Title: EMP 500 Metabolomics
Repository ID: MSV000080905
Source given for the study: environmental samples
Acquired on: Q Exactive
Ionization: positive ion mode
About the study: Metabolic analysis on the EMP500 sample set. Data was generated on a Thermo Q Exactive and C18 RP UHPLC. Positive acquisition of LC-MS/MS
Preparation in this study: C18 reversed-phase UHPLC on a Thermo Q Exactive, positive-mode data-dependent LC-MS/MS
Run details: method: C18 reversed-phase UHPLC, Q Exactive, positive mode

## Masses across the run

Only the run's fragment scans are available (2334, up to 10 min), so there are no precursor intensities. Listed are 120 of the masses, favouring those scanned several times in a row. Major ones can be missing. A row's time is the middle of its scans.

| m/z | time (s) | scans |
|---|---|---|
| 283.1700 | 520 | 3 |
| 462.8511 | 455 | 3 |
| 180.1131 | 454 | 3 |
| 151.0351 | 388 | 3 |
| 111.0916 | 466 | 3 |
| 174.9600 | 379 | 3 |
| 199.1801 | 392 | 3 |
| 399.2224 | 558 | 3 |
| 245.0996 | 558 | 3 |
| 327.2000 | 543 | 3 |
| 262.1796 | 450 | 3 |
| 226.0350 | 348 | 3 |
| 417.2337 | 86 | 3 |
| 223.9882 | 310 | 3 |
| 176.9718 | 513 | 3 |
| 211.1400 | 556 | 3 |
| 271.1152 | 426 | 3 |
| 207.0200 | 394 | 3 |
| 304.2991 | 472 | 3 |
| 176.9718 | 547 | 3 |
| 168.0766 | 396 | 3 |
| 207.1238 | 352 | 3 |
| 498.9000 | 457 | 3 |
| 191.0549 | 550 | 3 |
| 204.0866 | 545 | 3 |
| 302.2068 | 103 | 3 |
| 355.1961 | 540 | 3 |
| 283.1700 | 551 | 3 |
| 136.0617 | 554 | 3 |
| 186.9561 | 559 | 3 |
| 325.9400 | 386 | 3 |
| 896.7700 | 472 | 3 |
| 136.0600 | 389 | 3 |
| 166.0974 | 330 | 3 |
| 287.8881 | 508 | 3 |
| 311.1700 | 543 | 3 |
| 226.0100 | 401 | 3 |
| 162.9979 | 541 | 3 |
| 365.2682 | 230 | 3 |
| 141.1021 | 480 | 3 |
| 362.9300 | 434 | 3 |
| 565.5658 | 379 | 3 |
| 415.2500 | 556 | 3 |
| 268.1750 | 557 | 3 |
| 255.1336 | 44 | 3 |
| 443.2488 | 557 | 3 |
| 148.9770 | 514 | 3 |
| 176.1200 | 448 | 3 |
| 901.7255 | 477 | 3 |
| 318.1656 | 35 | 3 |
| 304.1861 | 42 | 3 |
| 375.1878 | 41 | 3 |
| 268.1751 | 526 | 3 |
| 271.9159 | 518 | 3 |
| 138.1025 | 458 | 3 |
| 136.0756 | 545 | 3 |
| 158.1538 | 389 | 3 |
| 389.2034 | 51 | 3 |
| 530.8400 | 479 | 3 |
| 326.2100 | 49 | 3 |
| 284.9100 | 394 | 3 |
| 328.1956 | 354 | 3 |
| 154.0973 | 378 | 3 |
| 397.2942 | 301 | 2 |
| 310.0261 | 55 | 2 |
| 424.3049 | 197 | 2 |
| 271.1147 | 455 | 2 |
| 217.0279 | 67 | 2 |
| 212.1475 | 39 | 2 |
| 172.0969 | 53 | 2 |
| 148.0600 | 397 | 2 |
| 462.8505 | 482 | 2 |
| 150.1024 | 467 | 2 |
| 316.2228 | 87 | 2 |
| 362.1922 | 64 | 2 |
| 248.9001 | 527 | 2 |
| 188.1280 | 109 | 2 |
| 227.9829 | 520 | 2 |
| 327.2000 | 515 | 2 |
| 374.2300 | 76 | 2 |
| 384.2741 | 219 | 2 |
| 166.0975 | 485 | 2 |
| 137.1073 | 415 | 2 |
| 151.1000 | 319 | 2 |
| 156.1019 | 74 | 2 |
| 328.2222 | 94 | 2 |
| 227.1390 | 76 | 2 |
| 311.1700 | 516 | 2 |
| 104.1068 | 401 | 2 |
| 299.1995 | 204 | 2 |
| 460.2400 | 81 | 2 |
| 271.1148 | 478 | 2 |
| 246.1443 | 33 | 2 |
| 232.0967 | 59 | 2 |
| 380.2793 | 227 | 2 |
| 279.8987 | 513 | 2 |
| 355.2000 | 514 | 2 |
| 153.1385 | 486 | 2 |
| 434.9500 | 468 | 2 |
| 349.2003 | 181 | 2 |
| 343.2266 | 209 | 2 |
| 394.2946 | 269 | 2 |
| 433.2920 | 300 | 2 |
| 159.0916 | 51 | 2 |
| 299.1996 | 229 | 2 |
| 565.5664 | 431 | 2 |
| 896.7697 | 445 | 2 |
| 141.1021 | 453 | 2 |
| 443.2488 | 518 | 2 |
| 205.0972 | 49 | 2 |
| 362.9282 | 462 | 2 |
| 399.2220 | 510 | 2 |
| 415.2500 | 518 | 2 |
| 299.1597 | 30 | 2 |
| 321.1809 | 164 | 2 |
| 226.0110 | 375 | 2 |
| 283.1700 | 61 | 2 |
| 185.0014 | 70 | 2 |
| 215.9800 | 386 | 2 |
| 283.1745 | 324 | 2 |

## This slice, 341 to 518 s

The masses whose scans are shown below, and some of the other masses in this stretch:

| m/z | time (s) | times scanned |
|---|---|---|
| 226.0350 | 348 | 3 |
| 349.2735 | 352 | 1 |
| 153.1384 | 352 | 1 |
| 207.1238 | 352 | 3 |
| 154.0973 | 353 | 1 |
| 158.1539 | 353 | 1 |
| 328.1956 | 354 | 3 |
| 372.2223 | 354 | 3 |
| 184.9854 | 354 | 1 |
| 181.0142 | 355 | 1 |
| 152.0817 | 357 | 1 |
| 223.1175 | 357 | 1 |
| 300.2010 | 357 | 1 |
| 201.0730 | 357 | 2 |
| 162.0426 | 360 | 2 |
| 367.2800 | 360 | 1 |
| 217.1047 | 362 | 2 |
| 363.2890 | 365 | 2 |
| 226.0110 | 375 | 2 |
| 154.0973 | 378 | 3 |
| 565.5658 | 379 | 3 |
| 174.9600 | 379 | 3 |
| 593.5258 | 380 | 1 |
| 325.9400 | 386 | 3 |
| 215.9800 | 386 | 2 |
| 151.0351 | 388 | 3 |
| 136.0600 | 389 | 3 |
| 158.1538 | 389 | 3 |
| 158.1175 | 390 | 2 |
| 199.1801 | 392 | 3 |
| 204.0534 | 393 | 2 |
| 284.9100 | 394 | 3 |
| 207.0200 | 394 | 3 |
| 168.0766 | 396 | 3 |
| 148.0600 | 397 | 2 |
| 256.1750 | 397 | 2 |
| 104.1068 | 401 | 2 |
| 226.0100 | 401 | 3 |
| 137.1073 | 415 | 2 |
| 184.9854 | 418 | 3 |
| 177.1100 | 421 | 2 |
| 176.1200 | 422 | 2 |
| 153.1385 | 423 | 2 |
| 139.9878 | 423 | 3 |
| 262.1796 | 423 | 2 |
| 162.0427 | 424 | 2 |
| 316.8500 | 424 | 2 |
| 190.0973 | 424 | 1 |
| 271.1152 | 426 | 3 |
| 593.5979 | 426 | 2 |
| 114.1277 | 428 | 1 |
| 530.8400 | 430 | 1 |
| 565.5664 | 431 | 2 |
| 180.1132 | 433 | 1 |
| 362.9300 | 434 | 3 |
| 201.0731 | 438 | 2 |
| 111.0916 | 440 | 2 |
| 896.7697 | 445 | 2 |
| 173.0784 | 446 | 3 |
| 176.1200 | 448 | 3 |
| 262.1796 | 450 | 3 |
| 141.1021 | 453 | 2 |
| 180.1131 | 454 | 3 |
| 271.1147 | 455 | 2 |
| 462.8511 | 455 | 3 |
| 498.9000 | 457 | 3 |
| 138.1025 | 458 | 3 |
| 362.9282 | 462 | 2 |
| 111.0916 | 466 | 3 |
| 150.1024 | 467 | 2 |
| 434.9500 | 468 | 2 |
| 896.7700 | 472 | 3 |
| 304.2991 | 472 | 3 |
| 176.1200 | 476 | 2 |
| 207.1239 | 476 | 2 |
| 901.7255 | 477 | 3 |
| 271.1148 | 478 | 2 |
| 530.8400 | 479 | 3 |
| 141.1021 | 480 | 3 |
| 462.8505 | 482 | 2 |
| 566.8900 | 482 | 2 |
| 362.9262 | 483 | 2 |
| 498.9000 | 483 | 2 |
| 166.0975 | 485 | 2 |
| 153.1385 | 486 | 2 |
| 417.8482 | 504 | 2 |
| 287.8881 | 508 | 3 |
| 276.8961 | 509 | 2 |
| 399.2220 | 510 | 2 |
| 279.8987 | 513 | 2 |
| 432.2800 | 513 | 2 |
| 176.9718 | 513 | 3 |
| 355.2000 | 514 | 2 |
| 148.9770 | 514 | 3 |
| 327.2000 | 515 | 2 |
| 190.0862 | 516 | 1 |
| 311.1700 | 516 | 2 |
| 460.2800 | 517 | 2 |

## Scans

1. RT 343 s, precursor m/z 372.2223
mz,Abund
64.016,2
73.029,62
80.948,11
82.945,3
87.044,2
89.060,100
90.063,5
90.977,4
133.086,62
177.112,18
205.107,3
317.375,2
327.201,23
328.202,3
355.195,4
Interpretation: C15H34NO9+; most likely C15H30O9 as [M+NH4]+. No structure assigned.
Candidates for C15H30O9 [M+NH4]+, with the chance of each:
- 0.22 O=COCCOCCOCCOCCOCCOCCOCCO (in silico)
- 0.05 O=C(O)CCOCCOCCOCCOCCOCCOCCO
- 0.73 not listed
Peaks:
- 73.029 C3H5O2+
- 89.060 C4H9O2+
- 133.086 C6H13O3+
- 177.112 C8H17O4+
- 327.201 C14H31O8+ (loss of CH3NO)

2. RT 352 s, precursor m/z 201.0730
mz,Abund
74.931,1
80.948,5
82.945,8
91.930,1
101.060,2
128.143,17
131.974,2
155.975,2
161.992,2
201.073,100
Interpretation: Reads as inorganic or metal-containing ion. A better scan would help confirm this.

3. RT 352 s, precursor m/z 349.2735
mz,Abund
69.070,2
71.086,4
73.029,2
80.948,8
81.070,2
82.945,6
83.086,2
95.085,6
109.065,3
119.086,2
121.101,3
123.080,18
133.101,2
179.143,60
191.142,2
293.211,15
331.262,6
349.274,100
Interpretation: Composition C22H37O3+; not identified further.
Peaks:
- 71.086 C5H11+
- 95.085 C7H11+
- 109.065 C7H9O+
- 121.101 C9H13+
- 123.080 C8H11O+
- 179.143 C12H19O+
- 293.211 C18H29O3+ (loss of C4H8)
- 331.262 C22H35O2+ (loss of H2O)
- 349.274 C22H37O3+ precursor

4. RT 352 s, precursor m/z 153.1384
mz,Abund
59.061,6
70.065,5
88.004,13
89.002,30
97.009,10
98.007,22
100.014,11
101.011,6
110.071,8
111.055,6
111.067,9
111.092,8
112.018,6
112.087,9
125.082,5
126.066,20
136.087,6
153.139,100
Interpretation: Ion formula probably C9H17N2+. A better scan would help confirm this.

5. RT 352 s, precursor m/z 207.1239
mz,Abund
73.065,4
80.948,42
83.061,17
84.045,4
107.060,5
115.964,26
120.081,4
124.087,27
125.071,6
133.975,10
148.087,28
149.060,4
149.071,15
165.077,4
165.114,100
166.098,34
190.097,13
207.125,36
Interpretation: Composition C10H15N4O+; not identified further.
Peaks:
- 83.061 C4H7N2+
- 84.045 C4H6NO+
- 107.060 C6H7N2+
- 124.087 C6H10N3+ (loss of C4H5NO)
- 125.071 C6H9N2O+ (loss of C4H6N2)
- 148.087 C8H10N3+ (loss of C2H5NO)
- 149.071 C8H9N2O+ (loss of C2H6N2)
- 165.114 C8H13N4+ (loss of C2H2O)
- 166.098 C8H12N3O+ (loss of C2H3N)
- 190.097 C10H12N3O+ (loss of NH3)
- 207.125 C10H15N4O+ precursor

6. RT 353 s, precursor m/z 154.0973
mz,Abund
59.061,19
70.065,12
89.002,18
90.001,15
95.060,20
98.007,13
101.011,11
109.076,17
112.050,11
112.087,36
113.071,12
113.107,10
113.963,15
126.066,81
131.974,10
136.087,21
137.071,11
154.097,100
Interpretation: C7H12N3O+; most likely C7H11N3O as [M+H]+. No structure assigned.
Candidates for C7H11N3O [M+H]+, with the chance of each:
- 0.24 N-Acetylhistamine, CC(=O)NCCc1c[nH]cn1
- 0.76 not listed
Peaks:
- 59.061 C2H7N2+ (loss of C5H5NO)
- 70.065 C4H8N+ (loss of C3H4N2O)
- 95.060 C5H7N2+ (loss of C2H5NO)
- 109.076 C6H9N2+ (loss of CH3NO)
- 112.050 C4H6N3O+ (loss of C3H6)
- 112.087 C5H10N3+ (loss of C2H2O)
- 113.071 C5H9N2O+ (loss of C2H3N)
- 126.066 C5H8N3O+ (loss of C2H4)
- 136.087 C7H10N3+ (loss of H2O)
- 137.071 C7H9N2O+ (loss of NH3)
- 154.097 C7H12N3O+ precursor

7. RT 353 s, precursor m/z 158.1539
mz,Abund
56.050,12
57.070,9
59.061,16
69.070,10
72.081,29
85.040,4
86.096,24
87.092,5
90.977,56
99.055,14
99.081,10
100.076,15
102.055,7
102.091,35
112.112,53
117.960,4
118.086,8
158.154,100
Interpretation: C9H20NO+; most likely C9H19NO as [M+H]+. No structure assigned.
Peaks:
- 56.050 C3H6N+
- 57.070 C4H9+
- 69.070 C5H9+ (loss of C4H11NO)
- 72.081 C4H10N+ (loss of C5H10O)
- 86.096 C5H12N+ (loss of C4H8O)
- 99.081 C6H11O+ (loss of C3H9N)
- 100.076 C5H10NO+ (loss of C4H10)
- 102.091 C5H12NO+ (loss of C4H8)
- 112.112 C7H14N+ (loss of C2H6O)
- 158.154 C9H20NO+ precursor

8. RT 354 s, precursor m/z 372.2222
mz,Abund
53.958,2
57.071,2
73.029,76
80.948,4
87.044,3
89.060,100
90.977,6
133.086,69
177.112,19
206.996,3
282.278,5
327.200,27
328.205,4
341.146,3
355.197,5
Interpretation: C15H34NO9+; most likely C15H30O9 as [M+NH4]+. No structure assigned.
Candidates for C15H30O9 [M+NH4]+, with the chance of each:
- 0.22 O=COCCOCCOCCOCCOCCOCCOCCO (in silico)
- 0.05 O=C(O)CCOCCOCCOCCOCCOCCOCCO
- 0.73 not listed
Peaks:
- 73.029 C3H5O2+
- 89.060 C4H9O2+
- 133.086 C6H13O3+
- 177.112 C8H17O4+
- 327.200 C14H31O8+ (loss of CH3NO)
- 355.197 C15H31O9+ (loss of NH3)

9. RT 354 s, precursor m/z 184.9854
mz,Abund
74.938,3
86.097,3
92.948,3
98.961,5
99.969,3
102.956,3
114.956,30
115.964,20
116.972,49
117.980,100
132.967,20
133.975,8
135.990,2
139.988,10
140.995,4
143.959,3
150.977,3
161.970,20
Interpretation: Reads as inorganic or metal-containing ion.

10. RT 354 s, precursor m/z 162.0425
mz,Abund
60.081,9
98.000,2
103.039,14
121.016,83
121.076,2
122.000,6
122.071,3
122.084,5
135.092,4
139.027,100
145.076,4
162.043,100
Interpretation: Reads as calcium adduct ion (CaC2H10N4O2+).

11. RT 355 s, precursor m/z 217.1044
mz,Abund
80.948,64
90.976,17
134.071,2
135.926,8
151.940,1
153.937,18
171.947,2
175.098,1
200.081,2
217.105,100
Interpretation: Reads as inorganic or metal-containing ion.

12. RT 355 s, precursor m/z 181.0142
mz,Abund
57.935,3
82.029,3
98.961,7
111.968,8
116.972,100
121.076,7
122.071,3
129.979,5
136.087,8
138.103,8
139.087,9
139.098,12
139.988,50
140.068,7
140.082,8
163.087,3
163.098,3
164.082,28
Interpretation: Reads as nickel adduct ion (NiC6H9N3+).

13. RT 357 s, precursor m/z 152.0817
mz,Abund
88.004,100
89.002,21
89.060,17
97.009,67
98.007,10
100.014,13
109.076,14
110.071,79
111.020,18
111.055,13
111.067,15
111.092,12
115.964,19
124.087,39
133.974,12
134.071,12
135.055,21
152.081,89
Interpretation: Ion formula probably C7H10N3O+.

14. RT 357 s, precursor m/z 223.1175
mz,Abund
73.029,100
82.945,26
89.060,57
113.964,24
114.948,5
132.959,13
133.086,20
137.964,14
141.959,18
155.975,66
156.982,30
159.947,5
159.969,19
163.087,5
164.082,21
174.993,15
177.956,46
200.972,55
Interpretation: C9H19O6+; most likely C9H18O6 as [M+H]+. No structure assigned. Much of the strong signal is not assigned to this ion.

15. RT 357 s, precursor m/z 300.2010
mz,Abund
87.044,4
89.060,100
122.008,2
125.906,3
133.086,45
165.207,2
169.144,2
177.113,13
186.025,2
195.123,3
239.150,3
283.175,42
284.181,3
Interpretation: C12H26O7, seen as [M+NH4]+; assigned to Hexaethylene glycol, OCCOCCOCCOCCOCCOCCO.
Candidates for C12H26O7 [M+NH4]+, with the chance of each:
- 0.94 Hexaethylene glycol, OCCOCCOCCOCCOCCOCCO
- 0.06 not listed
Peaks:
- 89.060 C4H9O2+ (piece *CCOCCO)
- 133.086 C6H13O3+ (piece *CCOCCOCCO)
- 283.175 C12H27O7+ (loss of NH3)

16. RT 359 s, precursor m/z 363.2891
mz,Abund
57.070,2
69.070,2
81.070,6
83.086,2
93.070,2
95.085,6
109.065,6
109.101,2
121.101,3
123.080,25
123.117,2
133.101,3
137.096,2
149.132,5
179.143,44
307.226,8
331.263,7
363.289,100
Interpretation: Composition C23H39O3+; not identified further.
Peaks:
- 57.070 C4H9+
- 69.070 C5H9+
- 81.070 C6H9+
- 83.086 C6H11+
- 93.070 C7H9+
- 95.085 C7H11+
- 109.065 C7H9O+
- 109.101 C8H13+
- 121.101 C9H13+
- 123.080 C8H11O+
- 123.117 C9H15+
- 133.101 C10H13+
- 137.096 C9H13O+
- 149.132 C11H17+
- 179.143 C12H19O+
- 307.226 C19H31O3+ (loss of C4H8)
- 331.263 C22H35O2+ (loss of CH4O)
- 363.289 C23H39O3+ precursor

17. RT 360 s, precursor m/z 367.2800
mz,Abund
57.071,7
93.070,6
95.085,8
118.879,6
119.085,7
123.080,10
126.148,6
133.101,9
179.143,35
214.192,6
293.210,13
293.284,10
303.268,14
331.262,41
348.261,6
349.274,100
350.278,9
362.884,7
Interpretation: Fragments with one fitting formula: 133.101 C10H13+, 119.085 C9H11+, 95.085 C7H11+, 93.070 C7H9+, 57.071 C4H9+.

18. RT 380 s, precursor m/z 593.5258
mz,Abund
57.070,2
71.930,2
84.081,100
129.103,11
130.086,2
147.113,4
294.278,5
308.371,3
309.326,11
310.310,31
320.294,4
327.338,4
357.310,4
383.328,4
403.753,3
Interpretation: Tentative formulas, best first: C36H69N2O4+ 0.69. Assuming C36H69N2O4+: assigned ions: 357.310 C20H41N2O3+, 327.338 C20H43N2O+, 310.310 C20H40NO+, 309.326 C20H41N2+, 294.278 C19H36NO+, 129.103 C6H13N2O+, 84.081 C5H10N+.

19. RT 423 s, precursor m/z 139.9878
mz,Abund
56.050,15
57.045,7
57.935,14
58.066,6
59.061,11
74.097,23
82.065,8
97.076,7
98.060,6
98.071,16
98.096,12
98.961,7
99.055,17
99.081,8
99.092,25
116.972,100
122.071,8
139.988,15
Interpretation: Reads as nickel adduct ion (NiC4H6N2+).

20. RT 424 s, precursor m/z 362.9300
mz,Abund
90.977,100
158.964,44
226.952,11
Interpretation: Reads as salt cluster ion.

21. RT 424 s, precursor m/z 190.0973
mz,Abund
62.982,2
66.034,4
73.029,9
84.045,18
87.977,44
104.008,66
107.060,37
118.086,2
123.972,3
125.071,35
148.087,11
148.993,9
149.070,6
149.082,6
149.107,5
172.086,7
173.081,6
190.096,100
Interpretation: Ion formula probably C10H12N3O+.

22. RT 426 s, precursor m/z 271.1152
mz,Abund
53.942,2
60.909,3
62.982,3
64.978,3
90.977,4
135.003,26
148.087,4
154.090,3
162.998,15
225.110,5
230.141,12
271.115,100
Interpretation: Reads as inorganic or metal-containing ion. A better scan would help confirm this.

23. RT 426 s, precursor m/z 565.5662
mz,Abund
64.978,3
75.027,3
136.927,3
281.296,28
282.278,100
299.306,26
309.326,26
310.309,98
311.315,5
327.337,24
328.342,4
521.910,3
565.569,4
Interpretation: [M+H]+ of C36H72N2O2; probably N-[2-(hexadecanoylamino)ethyl]octadecanamide, CCCCCCCCCCCCCCCCCC(=O)NCCNC(=O)CCCCCCCCCCCCCCC or a near isomer. Class: Fatty Acyls.
Peaks:
- 281.296 C18H37N2+
- 282.278 C18H36NO+
- 299.306 C18H39N2O+
- 309.326 C20H41N2+
- 310.309 C20H40NO+
- 327.337 C20H43N2O+
- 565.569 C36H73N2O2+ precursor

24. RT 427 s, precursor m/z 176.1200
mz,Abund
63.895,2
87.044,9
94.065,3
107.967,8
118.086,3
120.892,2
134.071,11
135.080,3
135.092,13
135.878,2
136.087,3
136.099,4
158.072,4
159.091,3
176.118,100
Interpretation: Ion formula probably C10H14N3+.
Peaks:
- 94.065 C6H8N+ (loss of C4H6N2)
- 134.071 C7H8N3+ (loss of C3H6)
- 135.092 C8H11N2+ (loss of C2H3N)
- 136.087 C7H10N3+ (loss of C3H4)
- 136.099 C8H12N2+•
- 159.091 C10H11N2+ (loss of NH3)
- 176.118 C10H14N3+ precursor

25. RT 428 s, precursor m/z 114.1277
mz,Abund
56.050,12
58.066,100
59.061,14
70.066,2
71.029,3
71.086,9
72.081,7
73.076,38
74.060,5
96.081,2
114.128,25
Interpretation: C7H16N+; most likely C7H15N as [M+H]+. No structure assigned.
Candidates for C7H15N [M+H]+, with the chance of each:
- 0.06 N-ethenyl-3-methylbutan-1-amine, C=CNCCC(C)C
- 0.05 1-(3-methylbutyl)aziridine, CC(C)CCN1CC1
- 0.89 not listed
Peaks:
- 56.050 C3H6N+ (loss of C4H10)
- 58.066 C3H8N+ (loss of C4H8)
- 71.086 C5H11+ (loss of C2H5N)
- 72.081 C4H10N+ (loss of C3H6)
- 114.128 C7H16N+ precursor

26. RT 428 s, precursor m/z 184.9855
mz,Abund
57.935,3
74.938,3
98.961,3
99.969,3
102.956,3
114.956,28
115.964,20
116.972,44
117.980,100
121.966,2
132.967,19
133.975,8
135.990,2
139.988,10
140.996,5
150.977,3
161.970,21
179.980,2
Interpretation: Reads as inorganic or metal-containing ion.

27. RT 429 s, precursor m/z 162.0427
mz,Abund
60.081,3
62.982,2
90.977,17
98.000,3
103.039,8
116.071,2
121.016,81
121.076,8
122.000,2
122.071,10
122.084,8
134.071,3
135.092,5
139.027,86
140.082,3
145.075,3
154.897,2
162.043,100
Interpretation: No confident match or formula.

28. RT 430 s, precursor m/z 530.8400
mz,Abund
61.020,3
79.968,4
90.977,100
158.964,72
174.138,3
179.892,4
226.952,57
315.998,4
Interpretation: Reads as salt cluster ion (C5H9O12Cl2Na7K+).

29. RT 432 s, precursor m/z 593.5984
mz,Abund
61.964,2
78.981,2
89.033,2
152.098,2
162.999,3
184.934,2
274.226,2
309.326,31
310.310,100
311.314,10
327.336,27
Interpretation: [M+H]+ of C38H76N2O2; probably CCCCCCCCCCCCCCCCCC(=O)NCCNC(=O)CCCCCCCCCCCCCCCCC or a near isomer.
Peaks:
- 309.326 C20H41N2+
- 310.310 C20H40NO+
- 327.336 C20H43N2O+

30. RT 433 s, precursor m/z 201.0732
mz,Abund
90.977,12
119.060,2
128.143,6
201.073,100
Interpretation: Ion formula probably C8H10N4NaO+. Another ion of the same compound would help confirm this.

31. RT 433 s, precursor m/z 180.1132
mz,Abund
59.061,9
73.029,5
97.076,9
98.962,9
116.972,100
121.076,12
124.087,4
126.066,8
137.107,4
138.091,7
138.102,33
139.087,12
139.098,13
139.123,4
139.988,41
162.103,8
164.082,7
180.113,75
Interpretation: C9H14N3O+; most likely C9H13N3O as [M+H]+. No structure assigned.

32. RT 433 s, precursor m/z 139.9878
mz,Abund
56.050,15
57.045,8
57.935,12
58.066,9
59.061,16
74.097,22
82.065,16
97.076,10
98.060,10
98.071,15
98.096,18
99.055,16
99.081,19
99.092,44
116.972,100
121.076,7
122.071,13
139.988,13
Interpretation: No confident match or formula.

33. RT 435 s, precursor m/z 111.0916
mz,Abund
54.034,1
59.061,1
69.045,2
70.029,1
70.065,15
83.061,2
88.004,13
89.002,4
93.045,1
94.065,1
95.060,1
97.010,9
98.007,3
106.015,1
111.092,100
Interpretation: Composition C6H11N2+; not identified further.

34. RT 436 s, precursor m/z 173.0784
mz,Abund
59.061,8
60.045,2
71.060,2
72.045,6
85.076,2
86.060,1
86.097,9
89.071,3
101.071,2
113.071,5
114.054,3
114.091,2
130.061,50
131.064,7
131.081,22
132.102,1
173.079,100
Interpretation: Fragments with one fitting formula: 131.081 C5H11N2O2+, 114.054 C5H8NO2+, 113.071 C5H9N2O+.

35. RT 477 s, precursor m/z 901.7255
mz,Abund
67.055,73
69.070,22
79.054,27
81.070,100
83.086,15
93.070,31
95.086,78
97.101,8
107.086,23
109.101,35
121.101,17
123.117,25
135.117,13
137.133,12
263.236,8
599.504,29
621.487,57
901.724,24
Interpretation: Ion formula probably C57H98NaO6+.
Peaks:
- 67.055 C5H7+
- 69.070 C5H9+
- 79.054 C6H7+
- 81.070 C6H9+
- 83.086 C6H11+
- 93.070 C7H9+
- 95.086 C7H11+
- 97.101 C7H13+
- 107.086 C8H11+
- 109.101 C8H13+
- 121.101 C9H13+
- 123.117 C9H15+
- 135.117 C10H15+
- 137.133 C10H17+
- 901.724 C57H98NaO6+ precursor

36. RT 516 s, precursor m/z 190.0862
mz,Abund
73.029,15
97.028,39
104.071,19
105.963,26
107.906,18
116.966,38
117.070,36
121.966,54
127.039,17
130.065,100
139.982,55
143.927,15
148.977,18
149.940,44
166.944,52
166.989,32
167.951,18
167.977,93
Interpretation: C11H12NO2+; most likely C11H11NO2 as [M+H]+. No structure assigned. Much of the strong signal is not assigned to this ion.

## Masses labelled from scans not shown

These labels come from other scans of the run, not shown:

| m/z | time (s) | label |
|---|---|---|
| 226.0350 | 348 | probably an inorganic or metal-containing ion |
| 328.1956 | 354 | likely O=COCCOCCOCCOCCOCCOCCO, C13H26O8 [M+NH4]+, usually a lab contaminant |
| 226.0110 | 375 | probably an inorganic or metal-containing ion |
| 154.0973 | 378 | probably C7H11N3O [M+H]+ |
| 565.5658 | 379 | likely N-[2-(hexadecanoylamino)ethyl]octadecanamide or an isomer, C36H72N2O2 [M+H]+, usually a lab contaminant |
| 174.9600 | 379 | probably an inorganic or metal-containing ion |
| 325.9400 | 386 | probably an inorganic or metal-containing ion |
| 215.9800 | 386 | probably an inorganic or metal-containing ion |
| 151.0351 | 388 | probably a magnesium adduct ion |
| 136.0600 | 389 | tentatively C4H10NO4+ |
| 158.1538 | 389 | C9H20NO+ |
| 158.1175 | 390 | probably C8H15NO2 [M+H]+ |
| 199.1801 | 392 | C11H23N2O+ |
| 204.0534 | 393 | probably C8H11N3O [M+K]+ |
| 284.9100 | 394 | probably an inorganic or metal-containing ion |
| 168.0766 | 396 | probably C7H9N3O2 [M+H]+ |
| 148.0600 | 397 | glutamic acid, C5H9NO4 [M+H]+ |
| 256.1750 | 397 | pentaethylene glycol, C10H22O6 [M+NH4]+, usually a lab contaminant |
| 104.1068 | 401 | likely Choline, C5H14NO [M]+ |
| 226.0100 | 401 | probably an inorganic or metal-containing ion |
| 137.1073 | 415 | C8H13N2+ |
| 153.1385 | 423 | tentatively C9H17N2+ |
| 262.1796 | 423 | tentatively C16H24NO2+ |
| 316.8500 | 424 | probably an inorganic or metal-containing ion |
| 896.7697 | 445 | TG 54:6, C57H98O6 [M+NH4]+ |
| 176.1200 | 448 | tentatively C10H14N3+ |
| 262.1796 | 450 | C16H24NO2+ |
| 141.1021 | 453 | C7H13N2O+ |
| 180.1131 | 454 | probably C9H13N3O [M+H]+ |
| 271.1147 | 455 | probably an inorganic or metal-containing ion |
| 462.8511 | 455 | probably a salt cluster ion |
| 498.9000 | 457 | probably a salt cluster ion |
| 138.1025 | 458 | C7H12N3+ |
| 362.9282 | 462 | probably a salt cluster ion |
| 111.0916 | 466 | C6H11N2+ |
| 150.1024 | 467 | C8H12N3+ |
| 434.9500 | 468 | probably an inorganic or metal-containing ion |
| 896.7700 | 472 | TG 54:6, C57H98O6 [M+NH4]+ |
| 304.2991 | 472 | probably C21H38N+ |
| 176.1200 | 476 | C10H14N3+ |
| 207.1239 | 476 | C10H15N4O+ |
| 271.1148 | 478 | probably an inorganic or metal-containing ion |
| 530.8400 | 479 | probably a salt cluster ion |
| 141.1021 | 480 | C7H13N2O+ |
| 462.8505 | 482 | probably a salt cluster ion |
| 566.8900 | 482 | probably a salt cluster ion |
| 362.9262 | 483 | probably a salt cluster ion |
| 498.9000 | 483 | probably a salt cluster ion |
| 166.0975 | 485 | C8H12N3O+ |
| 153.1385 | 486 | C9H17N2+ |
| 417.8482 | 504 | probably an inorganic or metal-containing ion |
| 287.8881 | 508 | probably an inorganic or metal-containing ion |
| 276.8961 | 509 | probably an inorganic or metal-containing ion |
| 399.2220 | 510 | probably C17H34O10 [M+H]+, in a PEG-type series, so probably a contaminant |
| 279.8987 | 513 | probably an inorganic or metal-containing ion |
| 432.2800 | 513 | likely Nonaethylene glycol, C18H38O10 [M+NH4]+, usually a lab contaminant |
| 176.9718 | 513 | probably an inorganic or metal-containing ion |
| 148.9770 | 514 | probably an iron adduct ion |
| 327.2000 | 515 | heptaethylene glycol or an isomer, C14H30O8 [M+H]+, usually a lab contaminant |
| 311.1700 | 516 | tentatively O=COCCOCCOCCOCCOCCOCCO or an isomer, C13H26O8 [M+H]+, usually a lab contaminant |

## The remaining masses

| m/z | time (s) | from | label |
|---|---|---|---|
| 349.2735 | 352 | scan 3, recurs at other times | C22H37O3+ (perhaps background, or a peak's tail) |
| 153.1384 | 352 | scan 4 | tentatively C9H17N2+ |
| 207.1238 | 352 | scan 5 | C10H15N4O+ |
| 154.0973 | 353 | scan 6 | probably C7H11N3O [M+H]+ |
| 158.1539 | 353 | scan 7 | probably C9H19NO [M+H]+ |
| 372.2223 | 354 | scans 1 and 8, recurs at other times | probably C15H30O9 [M+NH4]+ (perhaps background, or a peak's tail) |
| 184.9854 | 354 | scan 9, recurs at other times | probably an inorganic or metal-containing ion (perhaps background, or a peak's tail) |
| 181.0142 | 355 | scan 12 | probably a nickel adduct ion |
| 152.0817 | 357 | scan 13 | tentatively C7H10N3O+ |
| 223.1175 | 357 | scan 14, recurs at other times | probably C9H18O6 [M+H]+ (the spectrum may be mixed) (perhaps background, or a peak's tail) |
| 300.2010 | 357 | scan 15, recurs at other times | Hexaethylene glycol, C12H26O7 [M+NH4]+, usually a lab contaminant (perhaps background, or a peak's tail) |
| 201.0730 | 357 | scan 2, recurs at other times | probably an inorganic or metal-containing ion (perhaps background, or a peak's tail) |
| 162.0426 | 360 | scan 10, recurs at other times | probably a calcium adduct ion (perhaps background, or a peak's tail) |
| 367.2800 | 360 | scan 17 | unknown |
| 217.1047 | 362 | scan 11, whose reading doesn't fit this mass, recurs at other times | unknown (perhaps background, or a peak's tail) |
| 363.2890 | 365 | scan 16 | C23H39O3+ |
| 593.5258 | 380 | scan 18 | unknown |
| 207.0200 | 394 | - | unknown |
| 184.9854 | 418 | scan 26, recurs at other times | probably an inorganic or metal-containing ion (perhaps background, or a peak's tail) |
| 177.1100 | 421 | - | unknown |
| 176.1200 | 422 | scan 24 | tentatively C10H14N3+ |
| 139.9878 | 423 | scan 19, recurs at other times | probably a nickel adduct ion (perhaps background, or a peak's tail) |
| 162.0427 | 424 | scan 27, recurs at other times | unknown (perhaps background, or a peak's tail) |
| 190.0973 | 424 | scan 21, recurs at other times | tentatively C10H12N3O+ (perhaps background, or a peak's tail) |
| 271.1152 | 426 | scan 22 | probably an inorganic or metal-containing ion |
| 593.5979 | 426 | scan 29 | likely CCCCCCCCCCCCCCCCCC(=O)NCCNC(=O)CCCCCCCCCCCCCCCCC or an isomer, C38H76N2O2 [M+H]+, usually a lab contaminant |
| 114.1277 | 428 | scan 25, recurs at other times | probably C7H15N [M+H]+ (perhaps background, or a peak's tail) |
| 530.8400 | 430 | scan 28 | probably a salt cluster ion |
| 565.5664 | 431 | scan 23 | likely N-[2-(hexadecanoylamino)ethyl]octadecanamide or an isomer, C36H72N2O2 [M+H]+, usually a lab contaminant |
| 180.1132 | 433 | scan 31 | probably C9H13N3O [M+H]+ |
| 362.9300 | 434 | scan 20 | probably a salt cluster ion |
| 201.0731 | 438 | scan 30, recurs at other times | tentatively C8H10N4NaO+ (perhaps background, or a peak's tail) |
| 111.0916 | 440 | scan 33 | probably C6H11N2+ |
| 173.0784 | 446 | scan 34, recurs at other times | unknown (perhaps background, or a peak's tail) |
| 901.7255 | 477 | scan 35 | tentatively C57H98NaO6+ |
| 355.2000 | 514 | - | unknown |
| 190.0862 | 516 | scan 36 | probably C11H11NO2 [M+H]+ (the spectrum may be mixed) |
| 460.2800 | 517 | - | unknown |